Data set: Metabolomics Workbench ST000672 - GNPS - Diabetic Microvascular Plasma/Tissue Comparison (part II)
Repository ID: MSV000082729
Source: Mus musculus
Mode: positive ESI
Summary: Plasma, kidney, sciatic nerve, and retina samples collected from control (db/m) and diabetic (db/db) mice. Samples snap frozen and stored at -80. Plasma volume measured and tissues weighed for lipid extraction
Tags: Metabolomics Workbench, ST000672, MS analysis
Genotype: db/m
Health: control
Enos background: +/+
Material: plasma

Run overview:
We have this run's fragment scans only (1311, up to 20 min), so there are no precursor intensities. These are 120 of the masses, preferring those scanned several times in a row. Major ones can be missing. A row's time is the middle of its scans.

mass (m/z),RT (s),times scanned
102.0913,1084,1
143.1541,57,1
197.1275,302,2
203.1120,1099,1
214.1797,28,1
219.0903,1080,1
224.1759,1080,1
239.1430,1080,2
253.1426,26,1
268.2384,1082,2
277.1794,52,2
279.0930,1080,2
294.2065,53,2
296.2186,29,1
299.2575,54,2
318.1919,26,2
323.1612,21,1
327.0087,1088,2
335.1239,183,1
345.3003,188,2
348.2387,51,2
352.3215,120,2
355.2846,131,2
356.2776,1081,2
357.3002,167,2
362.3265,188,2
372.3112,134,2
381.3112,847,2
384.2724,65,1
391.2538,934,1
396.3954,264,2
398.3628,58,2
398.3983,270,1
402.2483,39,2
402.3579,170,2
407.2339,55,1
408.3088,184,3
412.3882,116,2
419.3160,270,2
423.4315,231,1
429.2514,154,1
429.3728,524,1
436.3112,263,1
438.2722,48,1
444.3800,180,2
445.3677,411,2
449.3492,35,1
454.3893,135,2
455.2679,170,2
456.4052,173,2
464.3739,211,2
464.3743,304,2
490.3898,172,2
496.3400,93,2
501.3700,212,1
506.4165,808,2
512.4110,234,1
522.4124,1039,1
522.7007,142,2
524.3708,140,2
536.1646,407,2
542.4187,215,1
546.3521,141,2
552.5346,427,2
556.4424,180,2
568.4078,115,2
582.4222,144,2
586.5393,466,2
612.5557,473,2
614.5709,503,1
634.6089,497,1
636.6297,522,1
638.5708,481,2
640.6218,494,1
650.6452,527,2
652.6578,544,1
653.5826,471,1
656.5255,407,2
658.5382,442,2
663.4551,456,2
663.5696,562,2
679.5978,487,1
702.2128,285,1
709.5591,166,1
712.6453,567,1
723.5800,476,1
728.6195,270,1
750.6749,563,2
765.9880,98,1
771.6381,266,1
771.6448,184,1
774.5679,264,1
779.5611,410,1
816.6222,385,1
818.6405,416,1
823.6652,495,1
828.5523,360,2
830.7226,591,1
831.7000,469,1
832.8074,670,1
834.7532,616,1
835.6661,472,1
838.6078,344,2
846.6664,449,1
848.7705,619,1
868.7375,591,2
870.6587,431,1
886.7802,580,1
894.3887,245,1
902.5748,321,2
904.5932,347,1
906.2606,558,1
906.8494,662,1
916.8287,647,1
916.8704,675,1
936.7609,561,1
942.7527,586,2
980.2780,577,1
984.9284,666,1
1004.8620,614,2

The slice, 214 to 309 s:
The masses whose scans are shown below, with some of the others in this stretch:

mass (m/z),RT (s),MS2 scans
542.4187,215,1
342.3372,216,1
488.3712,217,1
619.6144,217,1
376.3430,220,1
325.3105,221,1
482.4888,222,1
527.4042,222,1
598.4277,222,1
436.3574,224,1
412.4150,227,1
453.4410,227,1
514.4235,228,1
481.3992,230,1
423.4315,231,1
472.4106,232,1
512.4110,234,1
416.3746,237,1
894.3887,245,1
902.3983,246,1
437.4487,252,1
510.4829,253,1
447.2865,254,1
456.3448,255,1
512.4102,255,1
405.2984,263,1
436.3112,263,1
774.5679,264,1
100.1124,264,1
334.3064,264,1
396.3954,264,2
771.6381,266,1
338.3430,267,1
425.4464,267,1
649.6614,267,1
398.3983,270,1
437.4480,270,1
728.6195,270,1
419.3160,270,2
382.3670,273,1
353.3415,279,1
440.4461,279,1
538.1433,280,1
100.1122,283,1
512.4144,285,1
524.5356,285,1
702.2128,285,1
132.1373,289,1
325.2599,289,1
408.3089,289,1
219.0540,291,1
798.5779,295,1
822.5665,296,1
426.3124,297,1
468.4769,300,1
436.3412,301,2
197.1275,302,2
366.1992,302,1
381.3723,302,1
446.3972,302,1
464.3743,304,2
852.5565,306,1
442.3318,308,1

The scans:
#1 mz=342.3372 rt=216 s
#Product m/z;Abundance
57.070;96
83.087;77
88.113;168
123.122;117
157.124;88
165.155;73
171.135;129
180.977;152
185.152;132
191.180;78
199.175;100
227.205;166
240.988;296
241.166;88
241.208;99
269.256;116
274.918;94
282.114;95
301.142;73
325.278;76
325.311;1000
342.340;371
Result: Ion formula C21H44NO2+; adduct and structure open. (p = 0.92).
Annotated peaks:
57.070 = C4H9+
83.087 = C6H11+
88.113 = C5H14N+
157.124 = C9H17O2+ (C12H27N lost)
325.311 = C21H41O2+ (NH3 lost)
342.340 = precursor

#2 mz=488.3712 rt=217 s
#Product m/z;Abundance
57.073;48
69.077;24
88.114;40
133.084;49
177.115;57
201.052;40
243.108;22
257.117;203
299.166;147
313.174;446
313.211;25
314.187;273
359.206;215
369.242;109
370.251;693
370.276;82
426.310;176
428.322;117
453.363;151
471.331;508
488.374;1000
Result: Tentative composition C30H50NO4+.

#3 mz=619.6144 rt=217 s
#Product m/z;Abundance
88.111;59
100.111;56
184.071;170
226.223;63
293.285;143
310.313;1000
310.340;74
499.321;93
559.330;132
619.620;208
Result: Ion formula C40H79N2O2+; adduct and structure open. (p = 0.95).
Annotated peaks:
88.111 = C5H14N+
100.111 = C6H14N+
293.285 = C20H37O+
310.313 = C20H40NO+
619.620 = precursor

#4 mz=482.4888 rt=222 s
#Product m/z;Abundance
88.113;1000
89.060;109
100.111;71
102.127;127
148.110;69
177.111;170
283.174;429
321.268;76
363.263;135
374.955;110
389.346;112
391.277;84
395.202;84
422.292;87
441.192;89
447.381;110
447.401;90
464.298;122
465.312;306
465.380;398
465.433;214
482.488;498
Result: By mass alone: 102.127 C6H16N+, 89.060 C4H9O2+, 88.113 C5H14N+.

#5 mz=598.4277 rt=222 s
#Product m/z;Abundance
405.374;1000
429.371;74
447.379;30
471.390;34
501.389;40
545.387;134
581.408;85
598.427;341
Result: Likely formula C33H56O8 ([M+NH4]+, ion C33H60NO8+). (p = 0.95).
Ranked candidates for C33H56O8 [M+NH4]+:
CCCCCCCCCCCCCCCCCCCCCc1cc(O)cc(OC2OC(C(=O)O)C(O)C(O)C2O)c1 (in silico) (0.21)
something else (0.79)
Annotated peaks:
405.374 = C27H49O2+ (C6H11NO6 lost)
429.371 = C29H49O2+ (C4H11NO6 lost)
545.387 = C33H53O6+ (2 H2O + NH3 lost)
581.408 = C33H57O8+ (NH3 lost)
598.427 = precursor

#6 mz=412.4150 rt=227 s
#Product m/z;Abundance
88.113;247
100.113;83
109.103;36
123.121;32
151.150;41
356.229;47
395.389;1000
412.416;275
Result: Ion formula C26H54NO2+; adduct and structure open. (p = 1.00). Likely class: Fatty Acyls.
Annotated peaks:
395.389 = C26H51O2+ (NH3 lost)
412.416 = precursor

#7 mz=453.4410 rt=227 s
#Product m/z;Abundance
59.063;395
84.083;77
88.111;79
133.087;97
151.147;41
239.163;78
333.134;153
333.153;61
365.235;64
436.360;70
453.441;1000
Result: Ion formula C28H57N2O2+; adduct and structure open. This ion alone may not settle the call.

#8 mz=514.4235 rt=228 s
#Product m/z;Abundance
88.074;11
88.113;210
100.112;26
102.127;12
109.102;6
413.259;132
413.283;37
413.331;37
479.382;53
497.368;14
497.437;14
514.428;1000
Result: By mass alone: 102.127 C6H16N+, 100.112 C6H14N+, 88.113 C5H14N+.

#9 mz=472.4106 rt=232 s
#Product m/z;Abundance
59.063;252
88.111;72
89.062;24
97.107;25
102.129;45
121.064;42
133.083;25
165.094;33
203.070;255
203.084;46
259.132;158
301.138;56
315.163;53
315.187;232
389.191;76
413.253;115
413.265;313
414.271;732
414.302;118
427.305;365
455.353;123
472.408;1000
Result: By mass alone: 102.129 C6H16N+, 88.111 C5H14N+.

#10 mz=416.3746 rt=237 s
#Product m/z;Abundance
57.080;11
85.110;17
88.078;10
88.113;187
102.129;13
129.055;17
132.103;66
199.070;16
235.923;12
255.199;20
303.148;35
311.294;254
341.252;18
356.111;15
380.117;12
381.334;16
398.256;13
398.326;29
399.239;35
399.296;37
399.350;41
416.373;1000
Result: Tentative composition C24H50NO4+. (p = 0.68). Likely class: Fatty Acyls.
Ranked candidates:
CCCCCCCCCCCCCCCCCC(=O)OCCN(CCO)CCO as [M+H]+ (0.19)
Dilauroyl peroxide, CCCCCCCCCCCC(=O)OOC(=O)CCCCCCCCCCC as [M+NH4]+ (0.04)
2-[2-(2-aminoethoxy)ethoxy]ethyl octadecanoate, CCCCCCCCCCCCCCCCCC(=O)OCCOCCOCCN as [M+H]+ (0.03)
something else (0.74)
Annotated peaks:
88.113 = C5H14N+
129.055 = C6H9O3+
132.103 = C6H14NO2+
311.294 = C20H39O2+ (C4H11NO2 lost)
399.350 = C24H47O4+ (NH3 lost)
416.373 = precursor

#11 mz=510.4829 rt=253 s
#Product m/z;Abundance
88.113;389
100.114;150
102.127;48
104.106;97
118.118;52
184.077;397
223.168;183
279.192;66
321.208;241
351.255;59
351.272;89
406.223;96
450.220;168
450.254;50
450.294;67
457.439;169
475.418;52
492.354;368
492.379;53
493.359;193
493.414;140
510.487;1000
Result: By mass alone: 104.106 C5H14NO+, 102.127 C6H16N+, 88.113 C5H14N+. Often a marker: 104.106 (choline); isomers are possible.

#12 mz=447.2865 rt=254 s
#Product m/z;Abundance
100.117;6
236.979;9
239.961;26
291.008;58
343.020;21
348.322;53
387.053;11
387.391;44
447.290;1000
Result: Tentative composition C28H40NaO3+. This ion alone may not settle the call.

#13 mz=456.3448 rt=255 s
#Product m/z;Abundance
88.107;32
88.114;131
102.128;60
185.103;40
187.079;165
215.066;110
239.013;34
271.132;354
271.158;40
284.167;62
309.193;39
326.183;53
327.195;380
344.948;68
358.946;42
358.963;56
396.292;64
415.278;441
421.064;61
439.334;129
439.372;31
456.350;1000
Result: Tentative composition C29H46NO3+. A better scan would help confirm this.

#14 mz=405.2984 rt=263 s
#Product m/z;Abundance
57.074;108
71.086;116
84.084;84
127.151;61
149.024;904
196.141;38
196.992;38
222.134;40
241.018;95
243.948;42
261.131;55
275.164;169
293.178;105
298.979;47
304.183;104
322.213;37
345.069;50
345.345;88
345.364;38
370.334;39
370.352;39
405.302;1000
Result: Likely formula C25H40O4 ([M+H]+, ion C25H41O4+). (p = 0.93). Likely class: Benzene and substituted derivatives.
Ranked candidates for C25H40O4 [M+H]+:
CC(C)CCCCCCOC(=O)c1ccccc1C(=O)OCCCCCC(C)C (0.08)
CCCCCCCCCOC(=O)c1ccccc1C(=O)OC(C)CCCC(C)C (0.07)
1-O-nonyl 2-O-octan-4-yl benzene-1,2-dicarboxylate, CCCCCCCCCOC(=O)c1ccccc1C(=O)OC(CCC)CCCC (0.04)
2-O-nonyl 1-O-octyl benzene-1,2-dicarboxylate, CCCCCCCCCOC(=O)c1ccccc1C(=O)OCCCCCCCC (0.03)
CCCCCCCCCOC(=O)c1ccccc1C(=O)OC(CC)C(C)CCC (0.03)
something else (0.75)
Annotated peaks:
71.086 = C5H11+
149.024 = C8H5O3+
275.164 = C17H23O3+ (C8H18O lost)
405.302 = precursor

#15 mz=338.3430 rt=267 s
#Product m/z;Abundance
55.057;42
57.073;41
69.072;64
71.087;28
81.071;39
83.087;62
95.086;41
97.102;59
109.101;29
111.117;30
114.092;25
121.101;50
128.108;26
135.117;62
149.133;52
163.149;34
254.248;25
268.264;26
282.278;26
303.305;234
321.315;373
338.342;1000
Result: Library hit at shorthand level: FA 22:1 amide | C22H43NO | [M+H]+. Compound class: fatty acid amide.
Annotated peaks:
81.071 = C6H9+
83.087 = C6H11+
95.086 = C7H11+
97.102 = C7H13+
109.101 = C8H13+
111.117 = C8H15+
114.092 = C6H12NO+
121.101 = C9H13+
128.108 = C7H14NO+
135.117 = C10H15+
149.133 = C11H17+
163.149 = C12H19+
254.248 = C16H32NO+ (C6H12 lost)
268.264 = C17H34NO+ (C5H10 lost)
303.305 = C22H39+ (H2O + NH3 lost)
321.315 = C22H41O+ (NH3 lost)
338.342 = precursor

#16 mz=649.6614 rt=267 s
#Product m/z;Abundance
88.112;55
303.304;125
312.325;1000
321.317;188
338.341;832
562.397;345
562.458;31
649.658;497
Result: Tentative composition C42H85N2O2+. (p = 0.62).
Annotated peaks:
88.112 = C5H14N+
312.325 = C20H42NO+
321.317 = C22H41O+
338.341 = C22H44NO+
649.658 = precursor

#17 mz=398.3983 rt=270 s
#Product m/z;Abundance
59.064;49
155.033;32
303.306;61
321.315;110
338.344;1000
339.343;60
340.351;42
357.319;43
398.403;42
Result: Ranked ion formulas (unconfirmed): C25H52NO2+ 0.48.

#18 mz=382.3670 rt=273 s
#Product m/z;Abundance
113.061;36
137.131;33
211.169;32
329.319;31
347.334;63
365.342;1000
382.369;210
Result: Likely formula C24H44O2 ([M+NH4]+, ion C24H48NO2+). (p = 0.80).
Annotated peaks:
347.334 = C24H43O+ (H2O + NH3 lost)
365.342 = C24H45O2+ (NH3 lost)
382.369 = precursor

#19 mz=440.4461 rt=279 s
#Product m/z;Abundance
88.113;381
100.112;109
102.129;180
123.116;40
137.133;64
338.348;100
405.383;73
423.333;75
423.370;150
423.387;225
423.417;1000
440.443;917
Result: By mass alone: 137.133 C10H17+, 102.129 C6H16N+, 100.112 C6H14N+, 88.113 C5H14N+.

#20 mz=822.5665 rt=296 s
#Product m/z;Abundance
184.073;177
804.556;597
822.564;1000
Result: Probably PC 38:6;O, C46H80NO9P, as [M+H]+. (p = 0.83).
Annotated peaks:
184.073 = C5H15NO4P+
804.556 = C46H79NO8P+ (H2O lost)
822.564 = precursor

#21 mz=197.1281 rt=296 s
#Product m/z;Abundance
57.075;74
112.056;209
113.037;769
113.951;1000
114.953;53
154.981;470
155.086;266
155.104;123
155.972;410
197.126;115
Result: Tentative composition C10H17N2O2+. This spectrum alone may not be enough to confirm it.

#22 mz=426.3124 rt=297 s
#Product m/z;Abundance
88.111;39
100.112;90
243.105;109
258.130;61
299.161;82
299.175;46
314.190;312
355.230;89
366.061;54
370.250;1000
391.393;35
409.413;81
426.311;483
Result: Ranked ion formulas (unconfirmed): C24H45NO3P+ 0.10. Mass differences fit C4H8 to 370.250. By mass alone: 100.112 C6H14N+.

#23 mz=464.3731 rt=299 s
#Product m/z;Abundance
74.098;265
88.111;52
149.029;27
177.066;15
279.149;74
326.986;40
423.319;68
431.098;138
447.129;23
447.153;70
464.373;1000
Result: Tentative composition C28H50NO4+. A better scan would help confirm this.

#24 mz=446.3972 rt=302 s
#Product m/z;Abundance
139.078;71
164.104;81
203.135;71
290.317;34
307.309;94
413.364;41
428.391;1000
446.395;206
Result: Ranked ion formulas (unconfirmed): C29H52NO2+ 0.53. Top candidate: [M+H]+ of C29H51NO2.

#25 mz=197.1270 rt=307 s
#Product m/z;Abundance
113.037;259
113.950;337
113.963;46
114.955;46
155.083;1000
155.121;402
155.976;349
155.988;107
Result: Tentative composition C10H17N2O2+. This spectrum alone may not be enough to confirm it.

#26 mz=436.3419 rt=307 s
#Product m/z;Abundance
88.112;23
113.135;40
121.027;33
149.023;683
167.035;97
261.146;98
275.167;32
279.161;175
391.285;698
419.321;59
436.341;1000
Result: Likely formula C26H42O4 ([M+NH4]+, ion C26H46NO4+). (p = 0.94). Likely class: Benzene and substituted derivatives.
Annotated peaks:
149.023 = C8H5O3+
167.035 = C8H7O4+
279.161 = C16H23O4+ (C10H23N lost)
391.285 = C24H39O4+ (C2H7N lost)
436.341 = precursor

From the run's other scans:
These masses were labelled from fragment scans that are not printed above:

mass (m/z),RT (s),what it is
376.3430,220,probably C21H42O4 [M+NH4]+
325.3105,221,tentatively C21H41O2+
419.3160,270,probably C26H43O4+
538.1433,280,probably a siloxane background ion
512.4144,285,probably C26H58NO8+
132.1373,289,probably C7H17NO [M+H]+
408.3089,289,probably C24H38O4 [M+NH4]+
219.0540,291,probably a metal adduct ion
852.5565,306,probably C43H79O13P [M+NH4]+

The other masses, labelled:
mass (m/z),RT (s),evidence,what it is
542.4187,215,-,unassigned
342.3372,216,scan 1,C21H44NO2+
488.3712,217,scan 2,tentatively C30H50NO4+
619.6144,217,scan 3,C40H79N2O2+
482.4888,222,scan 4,unassigned
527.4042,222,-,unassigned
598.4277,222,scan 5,probably C33H56O8 [M+NH4]+
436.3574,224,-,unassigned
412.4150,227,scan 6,C26H54NO2+
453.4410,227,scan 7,probably C28H57N2O2+
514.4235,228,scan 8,unassigned
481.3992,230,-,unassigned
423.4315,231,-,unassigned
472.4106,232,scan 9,unassigned
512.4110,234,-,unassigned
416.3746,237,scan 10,tentatively C24H50NO4+
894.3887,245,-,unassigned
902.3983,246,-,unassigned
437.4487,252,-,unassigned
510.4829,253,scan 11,unassigned
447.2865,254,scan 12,tentatively C28H40NaO3+
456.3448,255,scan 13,tentatively C29H46NO3+
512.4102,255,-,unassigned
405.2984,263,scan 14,probably C25H40O4 [M+H]+
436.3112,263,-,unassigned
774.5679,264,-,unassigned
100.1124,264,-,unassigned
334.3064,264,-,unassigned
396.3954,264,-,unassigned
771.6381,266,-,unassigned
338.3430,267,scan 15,"putatively FA 22:1 amide, C22H43NO [M+H]+, usually a lab contaminant"
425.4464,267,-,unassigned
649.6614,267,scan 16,tentatively C42H85N2O2+
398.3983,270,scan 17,unassigned
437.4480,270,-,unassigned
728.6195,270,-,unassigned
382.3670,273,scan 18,probably C24H44O2 [M+NH4]+
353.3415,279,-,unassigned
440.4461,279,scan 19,unassigned
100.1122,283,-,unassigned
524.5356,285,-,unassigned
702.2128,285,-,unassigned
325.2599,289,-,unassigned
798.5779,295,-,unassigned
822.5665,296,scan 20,"likely PC 38:6;O, C46H80NO9P [M+H]+"
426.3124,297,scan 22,unassigned
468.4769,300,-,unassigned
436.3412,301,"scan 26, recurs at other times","probably C26H42O4 [M+NH4]+ (perhaps background, or a peak's tail)"
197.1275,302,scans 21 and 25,tentatively C10H17N2O2+
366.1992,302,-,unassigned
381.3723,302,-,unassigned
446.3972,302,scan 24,unassigned
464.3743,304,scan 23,tentatively C28H50NO4+
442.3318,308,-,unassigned